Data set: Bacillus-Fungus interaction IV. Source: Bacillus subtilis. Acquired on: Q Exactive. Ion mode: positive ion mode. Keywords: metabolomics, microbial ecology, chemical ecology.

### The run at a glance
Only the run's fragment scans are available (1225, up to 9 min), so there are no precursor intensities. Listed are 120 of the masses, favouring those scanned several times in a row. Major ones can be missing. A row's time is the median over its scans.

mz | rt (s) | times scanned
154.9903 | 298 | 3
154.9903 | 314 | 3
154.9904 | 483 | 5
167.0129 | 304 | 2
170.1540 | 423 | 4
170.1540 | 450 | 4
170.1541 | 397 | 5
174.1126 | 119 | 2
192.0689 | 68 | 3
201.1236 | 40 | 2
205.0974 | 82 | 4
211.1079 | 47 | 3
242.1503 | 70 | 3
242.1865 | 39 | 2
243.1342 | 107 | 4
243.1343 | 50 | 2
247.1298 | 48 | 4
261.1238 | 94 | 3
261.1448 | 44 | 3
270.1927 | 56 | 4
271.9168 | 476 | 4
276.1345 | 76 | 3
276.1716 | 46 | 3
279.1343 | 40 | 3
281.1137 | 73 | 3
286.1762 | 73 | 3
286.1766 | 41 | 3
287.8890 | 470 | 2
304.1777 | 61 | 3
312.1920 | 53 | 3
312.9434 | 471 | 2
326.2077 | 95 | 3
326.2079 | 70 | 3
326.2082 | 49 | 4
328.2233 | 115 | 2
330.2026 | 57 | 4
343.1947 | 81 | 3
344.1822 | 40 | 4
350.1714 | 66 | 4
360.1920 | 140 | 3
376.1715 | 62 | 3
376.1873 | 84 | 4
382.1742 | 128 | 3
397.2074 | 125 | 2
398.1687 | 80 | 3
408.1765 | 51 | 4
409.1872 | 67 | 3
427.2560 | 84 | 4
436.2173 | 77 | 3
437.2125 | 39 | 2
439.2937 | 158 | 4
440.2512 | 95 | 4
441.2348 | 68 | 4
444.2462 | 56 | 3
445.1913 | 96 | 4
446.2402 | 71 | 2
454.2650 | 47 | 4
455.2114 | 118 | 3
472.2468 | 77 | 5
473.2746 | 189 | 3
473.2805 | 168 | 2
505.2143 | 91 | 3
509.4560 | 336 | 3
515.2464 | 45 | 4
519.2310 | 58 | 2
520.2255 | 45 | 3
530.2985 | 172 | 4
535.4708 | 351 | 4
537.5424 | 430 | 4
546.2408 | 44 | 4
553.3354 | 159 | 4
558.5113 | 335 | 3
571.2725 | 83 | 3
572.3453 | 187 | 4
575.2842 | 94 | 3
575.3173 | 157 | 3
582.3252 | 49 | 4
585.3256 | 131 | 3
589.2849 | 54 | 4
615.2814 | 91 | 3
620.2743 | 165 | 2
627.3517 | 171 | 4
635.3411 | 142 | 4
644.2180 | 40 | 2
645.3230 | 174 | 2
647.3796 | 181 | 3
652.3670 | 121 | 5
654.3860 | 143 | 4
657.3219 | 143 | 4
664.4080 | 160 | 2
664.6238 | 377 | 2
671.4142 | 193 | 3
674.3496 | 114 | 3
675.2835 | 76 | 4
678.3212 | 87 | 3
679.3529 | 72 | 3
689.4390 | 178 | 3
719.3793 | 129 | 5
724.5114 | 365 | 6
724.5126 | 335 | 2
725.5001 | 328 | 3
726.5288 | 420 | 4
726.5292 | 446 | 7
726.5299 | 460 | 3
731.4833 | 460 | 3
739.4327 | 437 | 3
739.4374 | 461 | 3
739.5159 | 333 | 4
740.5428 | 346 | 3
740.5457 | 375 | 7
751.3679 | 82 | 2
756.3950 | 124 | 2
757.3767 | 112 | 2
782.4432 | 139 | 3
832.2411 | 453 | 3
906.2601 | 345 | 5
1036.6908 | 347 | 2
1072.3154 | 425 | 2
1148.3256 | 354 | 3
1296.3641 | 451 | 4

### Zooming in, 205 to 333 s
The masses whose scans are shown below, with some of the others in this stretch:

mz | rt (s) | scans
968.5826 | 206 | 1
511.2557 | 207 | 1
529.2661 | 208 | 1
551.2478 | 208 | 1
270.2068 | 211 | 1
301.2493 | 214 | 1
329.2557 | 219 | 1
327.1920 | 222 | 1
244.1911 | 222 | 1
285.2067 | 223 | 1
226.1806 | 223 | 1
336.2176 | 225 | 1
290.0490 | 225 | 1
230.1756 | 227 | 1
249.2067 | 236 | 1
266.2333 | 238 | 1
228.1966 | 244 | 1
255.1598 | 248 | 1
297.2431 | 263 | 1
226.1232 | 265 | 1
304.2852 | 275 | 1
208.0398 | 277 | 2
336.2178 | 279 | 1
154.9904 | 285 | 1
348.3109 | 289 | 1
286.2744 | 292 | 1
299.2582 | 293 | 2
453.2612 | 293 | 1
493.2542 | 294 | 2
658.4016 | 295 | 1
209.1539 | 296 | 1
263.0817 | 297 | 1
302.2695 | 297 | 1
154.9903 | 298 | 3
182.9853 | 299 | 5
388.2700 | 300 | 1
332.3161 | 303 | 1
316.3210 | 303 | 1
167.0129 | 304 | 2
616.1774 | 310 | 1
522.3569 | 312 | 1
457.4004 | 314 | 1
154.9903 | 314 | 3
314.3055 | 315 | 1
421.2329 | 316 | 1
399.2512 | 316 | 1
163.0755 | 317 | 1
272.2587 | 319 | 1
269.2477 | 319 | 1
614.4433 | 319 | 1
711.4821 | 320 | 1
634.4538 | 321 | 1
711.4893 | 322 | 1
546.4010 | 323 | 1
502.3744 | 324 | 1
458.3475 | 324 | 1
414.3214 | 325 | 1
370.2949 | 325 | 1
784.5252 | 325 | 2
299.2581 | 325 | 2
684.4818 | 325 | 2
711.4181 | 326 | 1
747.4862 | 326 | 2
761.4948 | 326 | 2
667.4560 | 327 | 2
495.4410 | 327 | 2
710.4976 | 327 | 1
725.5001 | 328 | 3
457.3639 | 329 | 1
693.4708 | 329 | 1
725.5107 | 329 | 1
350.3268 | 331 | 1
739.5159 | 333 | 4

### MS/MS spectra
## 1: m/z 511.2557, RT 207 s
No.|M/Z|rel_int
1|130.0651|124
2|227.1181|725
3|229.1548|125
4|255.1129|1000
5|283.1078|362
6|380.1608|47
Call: C27H35N4O6+; most likely C27H34N4O6 as [M+H]+. No structure assigned.
Peaks:
- m/z 380.1608 C21H22N3O4+
- m/z 283.1078 C16H15N2O3+
- m/z 255.1129 C15H15N2O2+
- m/z 229.1548 C11H21N2O3+
- m/z 227.1181 C14H15N2O+
- m/z 130.0651 C9H8N+

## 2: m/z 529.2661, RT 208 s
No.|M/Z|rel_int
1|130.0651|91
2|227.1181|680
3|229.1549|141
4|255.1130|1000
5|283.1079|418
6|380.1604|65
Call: C27H37N4O7+; most likely C27H36N4O7 as [M+H]+. No structure assigned. Another ion of the same compound would help confirm this.
Peaks:
- m/z 380.1604 C21H22N3O4+
- m/z 283.1079 C16H15N2O3+
- m/z 255.1130 C15H15N2O2+
- m/z 229.1549 C11H21N2O3+
- m/z 227.1181 C14H15N2O+
- m/z 130.0651 C9H8N+

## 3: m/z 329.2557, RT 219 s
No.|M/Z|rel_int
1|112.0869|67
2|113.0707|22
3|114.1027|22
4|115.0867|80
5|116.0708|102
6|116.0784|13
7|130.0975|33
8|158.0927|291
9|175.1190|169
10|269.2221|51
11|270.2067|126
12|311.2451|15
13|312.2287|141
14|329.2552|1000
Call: Putatively C10:0 N-Acyl Arginine (C16H32N4O3, [M+H]+): CCCCCCCCCC(=O)NC(CCCN=C(N)N)C(=O)O.
Peaks:
- m/z 329.2552 precursor
- m/z 312.2287 C16H30N3O3+ (NH3 lost)
- m/z 311.2451 C16H31N4O2+ (H2O lost)
- m/z 270.2067 C15H28NO3+ from *CCCC(NC(=O)CCCCCCCCC)C(=O)O
- m/z 269.2221 C15H29N2O2+ (CH4N2O lost)
- m/z 175.1190 C6H15N4O2+ from *NC(CCCN=C(N)N)C(=O)O
- m/z 158.0927 C6H12N3O2+ from *C(CCCN=C(N)N)C(=O)O
- m/z 130.0975 C5H12N3O+
- m/z 116.0708 C5H10NO2+
- m/z 115.0867 C5H11N2O+
- m/z 114.1027 C5H12N3+
- m/z 113.0707 C5H9N2O+
- m/z 112.0869 C5H10N3+

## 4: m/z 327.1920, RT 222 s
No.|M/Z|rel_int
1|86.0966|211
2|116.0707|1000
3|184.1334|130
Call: C16H27N2O5+; most likely C16H26N2O5 as [M+H]+. No structure assigned. Class: Carboxylic acids and derivatives.
Peaks:
- m/z 184.1334 C10H18NO2+
- m/z 116.0707 C5H10NO2+
- m/z 86.0966 C5H12N+

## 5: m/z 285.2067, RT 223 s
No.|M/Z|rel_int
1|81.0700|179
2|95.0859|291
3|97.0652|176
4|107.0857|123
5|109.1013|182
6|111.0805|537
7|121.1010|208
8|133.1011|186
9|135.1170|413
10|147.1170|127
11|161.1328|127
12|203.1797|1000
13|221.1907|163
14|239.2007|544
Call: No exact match. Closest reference: FA 12:2;O2 ([M+H]+ 229.1434), shifted by +56.0626 (+C4H8). 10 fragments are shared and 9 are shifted. So [M+H]+ of C16H28O4. Treat the relationship as a lead only.
Peaks:
- m/z 239.2007 C15H27O2+ (CH2O2 lost)
- m/z 221.1907 C15H25O+ (CH2O2 + H2O lost)
- m/z 203.1797 C15H23+
- m/z 147.1170 C11H15+
- m/z 135.1170 C10H15+
- m/z 133.1011 C10H13+
- m/z 121.1010 C9H13+
- m/z 111.0805 C7H11O+
- m/z 109.1013 C8H13+
- m/z 107.0857 C8H11+
- m/z 97.0652 C6H9O+
- m/z 95.0859 C7H11+
- m/z 81.0700 C6H9+

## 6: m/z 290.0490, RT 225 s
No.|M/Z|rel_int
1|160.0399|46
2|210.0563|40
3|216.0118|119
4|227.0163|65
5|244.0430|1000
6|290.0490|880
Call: C14H12NO4S+; most likely C14H11NO4S as [M+H]+. No structure assigned.
Peaks:
- m/z 290.0490 precursor
- m/z 244.0430 C13H10NO2S+ (CH2O2 lost)
- m/z 227.0163 C13H7O2S+ (CH5NO2 lost)
- m/z 216.0118 C11H6NO2S+ (C3H6O2 lost)
- m/z 160.0399 C9H6NO2+

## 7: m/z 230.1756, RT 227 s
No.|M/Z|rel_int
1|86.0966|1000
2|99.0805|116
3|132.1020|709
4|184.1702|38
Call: C12H24NO3+; most likely C12H23NO3 as [M+H]+. No structure assigned. Class: Carboxylic acids and derivatives.
Peaks:
- m/z 132.1020 C6H14NO2+ (C6H10O lost)
- m/z 99.0805 C6H11O+
- m/z 86.0966 C5H12N+

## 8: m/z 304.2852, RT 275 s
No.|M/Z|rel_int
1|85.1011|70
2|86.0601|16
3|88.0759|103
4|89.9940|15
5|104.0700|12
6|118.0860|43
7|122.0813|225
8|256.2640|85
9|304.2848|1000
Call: Composition C17H38NO3+; not identified further. Class: Organonitrogen compounds.
Peaks:
- m/z 304.2848 precursor
- m/z 256.2640 C16H34NO+ (CH4O2 lost)
- m/z 122.0813 C4H12NO3+
- m/z 118.0860 C5H12NO2+
- m/z 104.0700 C4H10NO2+
- m/z 88.0759 C4H10NO+
- m/z 86.0601 C4H8NO+
- m/z 85.1011 C6H13+

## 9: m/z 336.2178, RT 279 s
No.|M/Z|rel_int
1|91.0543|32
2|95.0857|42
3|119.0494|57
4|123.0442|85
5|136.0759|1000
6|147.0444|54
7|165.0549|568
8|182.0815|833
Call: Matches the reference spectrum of C10:0 N-Acyl Tyrosine. Formula C19H29NO4, ion [M+H]+, structure Oc1ccc(CC(NC(=O)CCCCCCCCC)C(=O)O)cc1. (Organic acids and derivatives > Carboxylic acids and derivatives).
Peaks:
- m/z 182.0815 C9H12NO3+ from *NC(Cc1ccc(O)cc1)C(=O)O
- m/z 165.0549 C9H9O3+ from *C(Cc1ccc(O)cc1)C(=O)O
- m/z 147.0444 C9H7O2+
- m/z 136.0759 C8H10NO+ tyrosine immonium
- m/z 123.0442 C7H7O2+
- m/z 119.0494 C8H7O+
- m/z 95.0857 C7H11+
- m/z 91.0543 C7H7+ benzyl/tropylium

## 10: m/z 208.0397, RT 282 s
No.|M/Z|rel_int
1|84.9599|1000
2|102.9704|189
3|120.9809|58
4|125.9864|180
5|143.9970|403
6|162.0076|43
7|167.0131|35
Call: Likely calcium adduct ion: CaC7H10N3O2+.

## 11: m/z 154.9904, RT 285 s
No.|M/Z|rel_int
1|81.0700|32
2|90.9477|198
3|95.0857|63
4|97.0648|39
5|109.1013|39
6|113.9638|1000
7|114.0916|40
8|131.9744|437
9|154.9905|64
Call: Likely iron adduct ion: FeC4H7N2O+.

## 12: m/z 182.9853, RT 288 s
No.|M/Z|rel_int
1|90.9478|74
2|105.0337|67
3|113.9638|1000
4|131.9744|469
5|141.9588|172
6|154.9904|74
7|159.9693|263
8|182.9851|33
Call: Reads as inorganic or metal-containing ion.

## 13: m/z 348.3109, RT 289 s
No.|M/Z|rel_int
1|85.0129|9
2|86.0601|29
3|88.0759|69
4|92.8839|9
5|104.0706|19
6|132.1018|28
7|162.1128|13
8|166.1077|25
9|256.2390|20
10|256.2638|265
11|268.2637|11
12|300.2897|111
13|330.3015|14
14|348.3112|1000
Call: Composition C19H42NO4+; not identified further.
Peaks:
- m/z 348.3112 precursor
- m/z 330.3015 C19H40NO3+ (H2O lost)
- m/z 300.2897 C18H38NO2+ (CH4O2 lost)
- m/z 268.2637 C17H34NO+
- m/z 256.2638 C16H34NO+ (C3H8O3 lost)
- m/z 166.1077 C6H16NO4+
- m/z 162.1128 C7H16NO3+
- m/z 132.1018 C6H14NO2+
- m/z 104.0706 C4H10NO2+
- m/z 88.0759 C4H10NO+
- m/z 86.0601 C4H8NO+

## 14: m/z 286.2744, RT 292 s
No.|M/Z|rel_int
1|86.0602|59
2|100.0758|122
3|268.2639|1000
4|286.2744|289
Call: C17H36NO2+; most likely C17H35NO2 as [M+H]+. No structure assigned.
Peaks:
- m/z 286.2744 precursor
- m/z 268.2639 C17H34NO+ (H2O lost)
- m/z 100.0758 C5H10NO+
- m/z 86.0602 C4H8NO+

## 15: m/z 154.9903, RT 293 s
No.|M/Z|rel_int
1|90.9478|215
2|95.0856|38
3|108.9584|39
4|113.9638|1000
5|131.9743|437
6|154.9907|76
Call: Reads as inorganic or metal-containing ion.

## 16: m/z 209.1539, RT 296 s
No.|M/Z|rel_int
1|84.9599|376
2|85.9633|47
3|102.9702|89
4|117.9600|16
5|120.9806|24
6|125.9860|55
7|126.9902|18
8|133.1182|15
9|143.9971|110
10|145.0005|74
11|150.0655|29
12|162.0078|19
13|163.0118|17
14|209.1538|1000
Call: Best ion formula, uncertain: C13H21O2+. This spectrum alone may not be enough to confirm it.

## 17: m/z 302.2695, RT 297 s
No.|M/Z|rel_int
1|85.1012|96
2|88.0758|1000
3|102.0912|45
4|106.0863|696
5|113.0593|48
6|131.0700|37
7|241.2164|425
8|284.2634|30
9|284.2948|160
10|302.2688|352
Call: C17H36NO3+; most likely C17H35NO3 as [M+H]+. No structure assigned. Class: Fatty Acyls.
Peaks:
- m/z 302.2688 precursor
- m/z 241.2164 C15H29O2+ (C2H7NO lost)
- m/z 113.0593 C6H9O2+
- m/z 106.0863 C4H12NO2+
- m/z 102.0912 C5H12NO+
- m/z 88.0758 C4H10NO+
- m/z 85.1012 C6H13+
Structure candidates for C17H35NO3 [M+H]+, most likely first:
- N,N-bis(2-hydroxyethyl)tridecanamide, CCCCCCCCCCCCC(=O)N(CCO)CCO: 0.48
- 2-(2-hydroxyethylamino)ethyl tridecanoate, CCCCCCCCCCCCC(=O)OCCNCCO: 0.06
- something else: 0.46

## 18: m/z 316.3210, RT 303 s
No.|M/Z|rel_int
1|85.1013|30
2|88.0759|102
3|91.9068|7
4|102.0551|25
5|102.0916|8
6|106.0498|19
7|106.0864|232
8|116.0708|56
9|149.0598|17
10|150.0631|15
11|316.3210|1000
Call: Composition C19H42NO2+; not identified further.
Peaks:
- m/z 316.3210 precursor
- m/z 85.1013 C6H13+

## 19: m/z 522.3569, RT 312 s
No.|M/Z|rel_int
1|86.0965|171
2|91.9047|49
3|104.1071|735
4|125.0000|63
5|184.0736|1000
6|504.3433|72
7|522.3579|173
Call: Fragments are those of a lysophosphatidylcholine. Mass fits LPC 18:1, C26H52NO7P, as [M+H]+.
Peaks:
- m/z 522.3579 precursor
- m/z 504.3433 C26H51NO6P+ (H2O lost)
- m/z 184.0736 C5H15NO4P+
- m/z 125.0000 C2H6O4P+
- m/z 104.1071 C5H14NO+
- m/z 86.0965 C5H12N+

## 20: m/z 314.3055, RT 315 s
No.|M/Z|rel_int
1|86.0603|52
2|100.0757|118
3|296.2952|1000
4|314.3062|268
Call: C19H40NO2+; most likely C19H39NO2 as [M+H]+. No structure assigned.
Peaks:
- m/z 314.3062 precursor
- m/z 296.2952 C19H38NO+ (H2O lost)
- m/z 100.0757 C5H10NO+
- m/z 86.0603 C4H8NO+

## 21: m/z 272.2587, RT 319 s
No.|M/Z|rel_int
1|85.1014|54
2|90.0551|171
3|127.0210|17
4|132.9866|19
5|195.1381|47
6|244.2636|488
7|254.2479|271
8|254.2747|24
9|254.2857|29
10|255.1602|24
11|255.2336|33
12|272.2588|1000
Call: C16H34NO2+; most likely C16H33NO2 as [M+H]+. No structure assigned.
Peaks:
- m/z 272.2588 precursor
- m/z 254.2479 C16H32NO+ (H2O lost)
- m/z 244.2636 C15H34NO+ (CO lost)
- m/z 90.0551 C3H8NO2+
- m/z 85.1014 C6H13+

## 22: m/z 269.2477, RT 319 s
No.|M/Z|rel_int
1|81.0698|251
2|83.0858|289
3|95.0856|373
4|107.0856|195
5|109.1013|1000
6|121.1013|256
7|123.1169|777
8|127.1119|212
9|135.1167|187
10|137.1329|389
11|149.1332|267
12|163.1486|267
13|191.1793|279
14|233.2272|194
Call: C17H33O2+; most likely C17H32O2 as [M+H]+. No structure assigned.
Peaks:
- m/z 233.2272 C17H29+ (2 H2O lost)
- m/z 191.1793 C14H23+
- m/z 137.1329 C10H17+
- m/z 135.1167 C10H15+
- m/z 127.1119 C8H15O+
- m/z 123.1169 C9H15+
- m/z 121.1013 C9H13+
- m/z 109.1013 C8H13+
- m/z 107.0856 C8H11+
- m/z 95.0856 C7H11+
- m/z 83.0858 C6H11+
- m/z 81.0698 C6H9+

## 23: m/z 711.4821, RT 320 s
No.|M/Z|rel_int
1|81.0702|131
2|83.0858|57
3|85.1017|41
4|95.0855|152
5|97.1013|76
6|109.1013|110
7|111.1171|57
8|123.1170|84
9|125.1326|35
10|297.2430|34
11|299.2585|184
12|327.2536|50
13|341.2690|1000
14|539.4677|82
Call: Low-mass fragments fit 123.1170 C9H15+, 111.1171 C8H15+, 109.1013 C8H13+, 97.1013 C7H13+, 95.0855 C7H11+, 83.0858 C6H11+, 81.0702 C6H9+. Ranked ion formulas (unconfirmed): C36H72O11P+, score 0.44; C41H68NaO8+, score 0.18; C43H67O8+, score 0.12.

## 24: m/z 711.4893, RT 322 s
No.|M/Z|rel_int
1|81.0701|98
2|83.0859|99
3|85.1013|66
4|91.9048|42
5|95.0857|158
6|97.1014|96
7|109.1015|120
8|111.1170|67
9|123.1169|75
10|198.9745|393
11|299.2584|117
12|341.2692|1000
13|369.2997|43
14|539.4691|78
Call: Low-mass fragments fit 123.1169 C9H15+, 111.1170 C8H15+, 109.1015 C8H13+, 97.1014 C7H13+, 95.0857 C7H11+, 85.1013 C6H13+, 83.0859 C6H11+, 81.0701 C6H9+.

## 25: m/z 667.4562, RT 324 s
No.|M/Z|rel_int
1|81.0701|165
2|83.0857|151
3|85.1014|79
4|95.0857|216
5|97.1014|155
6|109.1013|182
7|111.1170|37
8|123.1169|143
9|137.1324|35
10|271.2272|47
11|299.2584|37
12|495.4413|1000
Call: C34H68O10P+; most likely C34H67O10P as [M+H]+. No structure assigned. Class: Glycerophospholipids.
Peaks:
- m/z 495.4413 C31H59O4+
- m/z 271.2272 C16H31O3+
- m/z 123.1169 C9H15+
- m/z 109.1013 C8H13+
- m/z 97.1014 C7H13+
- m/z 95.0857 C7H11+
- m/z 85.1014 C6H13+
- m/z 83.0857 C6H11+
- m/z 81.0701 C6H9+

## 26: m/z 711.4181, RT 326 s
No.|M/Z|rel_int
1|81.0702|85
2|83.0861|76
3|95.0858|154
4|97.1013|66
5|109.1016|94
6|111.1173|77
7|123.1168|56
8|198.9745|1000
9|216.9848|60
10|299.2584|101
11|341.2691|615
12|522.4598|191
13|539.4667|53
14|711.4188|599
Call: Appears at about the same time as scan 25, and together they fit one molecule, C34H67O10P, as [M+H]+ there and [M+2Na-H]+ here. Without that clue: Low-mass fragments fit 123.1168 C9H15+, 111.1173 C8H15+, 109.1016 C8H13+, 97.1013 C7H13+, 95.0858 C7H11+, 83.0861 C6H11+, 81.0702 C6H9+.

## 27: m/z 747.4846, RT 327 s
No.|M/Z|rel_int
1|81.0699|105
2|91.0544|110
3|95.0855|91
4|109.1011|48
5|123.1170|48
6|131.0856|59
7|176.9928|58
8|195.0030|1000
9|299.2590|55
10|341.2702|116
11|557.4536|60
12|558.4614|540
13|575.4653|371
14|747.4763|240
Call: Low-mass fragments fit 131.0856 C10H11+, 95.0855 C7H11+, 91.0544 C7H7+, 81.0699 C6H9+.

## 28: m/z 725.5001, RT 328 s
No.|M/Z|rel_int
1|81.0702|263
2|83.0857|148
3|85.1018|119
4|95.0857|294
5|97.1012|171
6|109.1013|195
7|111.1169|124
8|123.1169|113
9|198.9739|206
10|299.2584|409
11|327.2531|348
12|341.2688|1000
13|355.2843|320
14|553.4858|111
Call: Low-mass fragments fit 123.1169 C9H15+, 111.1169 C8H15+, 109.1013 C8H13+, 97.1012 C7H13+, 95.0857 C7H11+, 85.1018 C6H13+, 83.0857 C6H11+, 81.0702 C6H9+.

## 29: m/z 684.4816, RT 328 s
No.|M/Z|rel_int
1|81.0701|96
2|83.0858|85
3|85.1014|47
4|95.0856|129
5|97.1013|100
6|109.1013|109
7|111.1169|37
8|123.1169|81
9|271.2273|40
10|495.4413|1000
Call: Appears at about the same time as scan 25, and the two masses fit one molecule, C34H67O10P, as [M+H]+ there and [M+NH4]+ here. PG 28:0, C34H67O10P, [M+NH4]+; phosphatidylglycerol (or its isomer BMP) by its class-specific fragments.
Peaks:
- m/z 495.4413 C31H59O4+
- m/z 123.1169 C9H15+
- m/z 109.1013 C8H13+
- m/z 97.1013 C7H13+
- m/z 95.0856 C7H11+
- m/z 85.1014 C6H13+
- m/z 83.0858 C6H11+
- m/z 81.0701 C6H9+

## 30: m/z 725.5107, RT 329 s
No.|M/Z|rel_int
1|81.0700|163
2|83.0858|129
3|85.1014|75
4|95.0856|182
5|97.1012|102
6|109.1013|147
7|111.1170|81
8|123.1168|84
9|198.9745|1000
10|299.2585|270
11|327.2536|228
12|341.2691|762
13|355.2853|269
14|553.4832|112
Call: Best ion formula, uncertain: C36H74N2O10P+. Another ion of the same compound would help confirm this.
Peaks:
- m/z 553.4832 C34H65O5+
- m/z 355.2853 C21H39O4+
- m/z 341.2691 C20H37O4+
- m/z 327.2536 C19H35O4+
- m/z 299.2585 C18H35O3+
- m/z 198.9745 C2H4N2O7P+
- m/z 123.1168 C9H15+
- m/z 111.1170 C8H15+
- m/z 109.1013 C8H13+
- m/z 97.1012 C7H13+
- m/z 95.0856 C7H11+
- m/z 85.1014 C6H13+
- m/z 83.0858 C6H11+
- m/z 81.0700 C6H9+

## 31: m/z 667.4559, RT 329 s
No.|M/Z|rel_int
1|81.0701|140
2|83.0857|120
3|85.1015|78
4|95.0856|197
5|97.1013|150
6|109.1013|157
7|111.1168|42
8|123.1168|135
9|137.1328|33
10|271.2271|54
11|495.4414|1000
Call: Comes out with scan 29, and together they fit one molecule, C34H67O10P, as [M+NH4]+ there and [M+H]+ here. So this ion is probably C34H68O10P+.
Peaks:
- m/z 495.4414 C31H59O4+
- m/z 271.2271 C16H31O3+
- m/z 123.1168 C9H15+
- m/z 111.1168 C8H15+
- m/z 109.1013 C8H13+
- m/z 97.1013 C7H13+
- m/z 95.0856 C7H11+
- m/z 85.1015 C6H13+
- m/z 83.0857 C6H11+
- m/z 81.0701 C6H9+

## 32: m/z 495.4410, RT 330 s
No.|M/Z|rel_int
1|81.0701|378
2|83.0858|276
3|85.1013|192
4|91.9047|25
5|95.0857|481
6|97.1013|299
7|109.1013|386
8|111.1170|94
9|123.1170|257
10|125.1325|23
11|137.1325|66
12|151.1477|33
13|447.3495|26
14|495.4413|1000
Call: Best ion formula, uncertain: C31H59O4+.
Peaks:
- m/z 495.4413 precursor
- m/z 151.1477 C11H19+
- m/z 137.1325 C10H17+
- m/z 125.1325 C9H17+
- m/z 123.1170 C9H15+
- m/z 111.1170 C8H15+
- m/z 109.1013 C8H13+
- m/z 97.1013 C7H13+
- m/z 95.0857 C7H11+
- m/z 85.1013 C6H13+
- m/z 83.0858 C6H11+
- m/z 81.0701 C6H9+

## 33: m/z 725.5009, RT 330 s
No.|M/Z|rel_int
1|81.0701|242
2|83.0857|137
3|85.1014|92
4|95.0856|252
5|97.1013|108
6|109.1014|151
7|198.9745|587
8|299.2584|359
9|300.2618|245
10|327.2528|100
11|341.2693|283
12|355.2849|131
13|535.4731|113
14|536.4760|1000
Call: Low-mass fragments fit 109.1014 C8H13+, 97.1013 C7H13+, 95.0856 C7H11+, 85.1014 C6H13+, 83.0857 C6H11+, 81.0701 C6H9+.

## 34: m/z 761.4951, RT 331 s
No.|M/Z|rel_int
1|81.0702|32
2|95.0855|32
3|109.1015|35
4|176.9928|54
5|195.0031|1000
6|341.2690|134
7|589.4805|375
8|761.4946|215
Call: Best ion formula, uncertain: C38H75NaO11P+.
Peaks:
- m/z 761.4946 precursor
- m/z 589.4805 C35H66NaO5+
- m/z 341.2690 C20H37O4+
- m/z 195.0031 C3H9NaO6P+
- m/z 176.9928 C3H7NaO5P+

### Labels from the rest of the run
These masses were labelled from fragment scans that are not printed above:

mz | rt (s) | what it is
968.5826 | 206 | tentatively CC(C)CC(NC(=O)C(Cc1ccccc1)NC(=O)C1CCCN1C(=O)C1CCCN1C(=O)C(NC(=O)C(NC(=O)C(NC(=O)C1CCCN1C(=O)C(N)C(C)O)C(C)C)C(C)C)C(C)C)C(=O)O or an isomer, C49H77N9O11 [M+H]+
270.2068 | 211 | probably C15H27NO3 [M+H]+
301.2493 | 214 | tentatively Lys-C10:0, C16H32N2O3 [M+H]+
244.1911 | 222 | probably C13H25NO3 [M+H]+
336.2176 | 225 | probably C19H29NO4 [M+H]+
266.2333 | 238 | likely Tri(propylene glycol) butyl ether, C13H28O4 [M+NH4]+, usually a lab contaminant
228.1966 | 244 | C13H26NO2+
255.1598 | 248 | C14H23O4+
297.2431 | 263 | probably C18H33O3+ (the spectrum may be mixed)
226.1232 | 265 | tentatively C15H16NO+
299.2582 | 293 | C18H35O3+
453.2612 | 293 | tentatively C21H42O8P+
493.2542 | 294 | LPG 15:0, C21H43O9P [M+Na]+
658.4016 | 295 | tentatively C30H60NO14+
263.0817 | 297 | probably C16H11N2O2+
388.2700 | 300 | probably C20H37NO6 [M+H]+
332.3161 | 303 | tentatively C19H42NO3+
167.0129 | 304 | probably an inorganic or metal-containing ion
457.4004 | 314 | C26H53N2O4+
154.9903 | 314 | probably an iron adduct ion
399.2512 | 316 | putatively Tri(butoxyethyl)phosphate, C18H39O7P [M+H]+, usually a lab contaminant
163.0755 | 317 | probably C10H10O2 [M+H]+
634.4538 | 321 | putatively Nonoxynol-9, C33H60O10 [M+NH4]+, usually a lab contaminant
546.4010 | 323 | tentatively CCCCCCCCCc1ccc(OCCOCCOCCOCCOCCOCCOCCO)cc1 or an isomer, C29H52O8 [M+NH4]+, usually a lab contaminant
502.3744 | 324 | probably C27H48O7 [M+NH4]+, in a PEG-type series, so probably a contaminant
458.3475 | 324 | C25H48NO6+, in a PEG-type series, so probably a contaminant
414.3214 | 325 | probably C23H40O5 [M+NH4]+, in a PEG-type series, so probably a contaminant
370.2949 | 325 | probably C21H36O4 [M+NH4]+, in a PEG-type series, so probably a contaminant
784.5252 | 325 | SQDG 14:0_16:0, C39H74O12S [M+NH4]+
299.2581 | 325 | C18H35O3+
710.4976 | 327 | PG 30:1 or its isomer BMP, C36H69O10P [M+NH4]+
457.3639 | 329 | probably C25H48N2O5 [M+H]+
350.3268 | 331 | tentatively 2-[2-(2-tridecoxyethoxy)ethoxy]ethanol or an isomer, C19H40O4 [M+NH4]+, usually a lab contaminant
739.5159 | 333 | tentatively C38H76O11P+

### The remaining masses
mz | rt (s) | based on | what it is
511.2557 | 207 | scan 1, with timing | probably [M+H-H2O]+ of the molecule that gives 529.2661 (C27H36N4O7)
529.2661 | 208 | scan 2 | probably C27H36N4O7 [M+H]+
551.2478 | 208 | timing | probably [M+Na]+ of the molecule that gives 529.2661 (C27H36N4O7)
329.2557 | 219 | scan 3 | putatively C10:0 N-Acyl Arginine, C16H32N4O3 [M+H]+
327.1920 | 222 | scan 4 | probably C16H26N2O5 [M+H]+
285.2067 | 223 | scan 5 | probably C16H28O4 [M+H]+
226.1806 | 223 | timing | probably [M+H-H2O]+ of the molecule that gives 244.1911 (C13H25NO3)
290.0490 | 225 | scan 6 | probably C14H11NO4S [M+H]+
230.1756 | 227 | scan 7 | probably C12H23NO3 [M+H]+
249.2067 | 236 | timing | probably [M+H]+ of the molecule that gives 266.2333 (likely Tri(propylene glycol) butyl ether), usually a lab contaminant
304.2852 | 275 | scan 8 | C17H38NO3+
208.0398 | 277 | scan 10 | probably a calcium adduct ion
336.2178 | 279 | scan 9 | putatively C10:0 N-Acyl Tyrosine, C19H29NO4 [M+H]+
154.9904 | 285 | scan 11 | probably an iron adduct ion
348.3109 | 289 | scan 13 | C19H42NO4+
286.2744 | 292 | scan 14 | probably C17H35NO2 [M+H]+
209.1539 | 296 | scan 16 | tentatively C13H21O2+
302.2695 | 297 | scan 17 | probably C17H35NO3 [M+H]+
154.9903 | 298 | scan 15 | probably an inorganic or metal-containing ion
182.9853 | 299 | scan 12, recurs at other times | probably an inorganic or metal-containing ion (perhaps background, or a peak's tail)
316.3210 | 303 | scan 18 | C19H42NO2+
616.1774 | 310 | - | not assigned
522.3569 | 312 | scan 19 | LPC 18:1, C26H52NO7P [M+H]+
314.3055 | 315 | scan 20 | probably C19H39NO2 [M+H]+
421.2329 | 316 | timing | probably [M+Na]+ of the molecule that gives 399.2512 (putatively Tri(butoxyethyl)phosphate), usually a lab contaminant
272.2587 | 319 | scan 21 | probably C16H33NO2 [M+H]+
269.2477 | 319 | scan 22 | probably C17H32O2 [M+H]+
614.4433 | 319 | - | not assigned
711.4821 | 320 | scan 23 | not assigned
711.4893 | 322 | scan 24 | not assigned
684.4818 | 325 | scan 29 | PG 28:0 or its isomer BMP, C34H67O10P [M+NH4]+
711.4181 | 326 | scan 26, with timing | probably [M+2Na-H]+ of the molecule that gives 684.4818 (PG 28:0 or its isomer BMP)
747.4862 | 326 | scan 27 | not assigned
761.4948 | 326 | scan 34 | tentatively C38H75NaO11P+
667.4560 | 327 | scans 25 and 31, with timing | probably [M+H]+ of the molecule that gives 684.4818 (PG 28:0 or its isomer BMP)
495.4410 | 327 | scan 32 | tentatively C31H59O4+
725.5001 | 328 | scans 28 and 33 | not assigned
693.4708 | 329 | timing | probably [M+H]+ of the molecule that gives 710.4976 (PG 30:1 or its isomer BMP)
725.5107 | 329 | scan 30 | tentatively C36H74N2O10P+

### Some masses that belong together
- At 208 s, 3 masses probably come from one molecule, C27H36N4O7: 529.2661 [M+H]+, 551.2478 [M+Na]+ and 511.2557 [M+H-H2O]+.
- At 222 s, 2 masses probably come from one molecule, C13H25NO3: 244.1911 [M+H]+ and 226.1806 [M+H-H2O]+.
- At 238 s, 2 masses probably come from one molecule, likely Tri(propylene glycol) butyl ether (C13H28O4), usually a lab contaminant: 266.2333 [M+NH4]+ and 249.2067 [M+H]+.
- At 316 s, 2 masses probably come from one molecule, putatively Tri(butoxyethyl)phosphate (C18H39O7P), usually a lab contaminant: 399.2512 [M+H]+ and 421.2329 [M+Na]+.
- At 325 s, 3 masses probably come from one molecule, PG 28:0 or its isomer BMP (C34H67O10P): 684.4818 [M+NH4]+, 667.4560 [M+H]+ and 711.4181 [M+2Na-H]+.
- At 327 s, 2 masses probably come from one molecule, PG 30:1 or its isomer BMP (C36H69O10P): 710.4976 [M+NH4]+ and 693.4708 [M+H]+.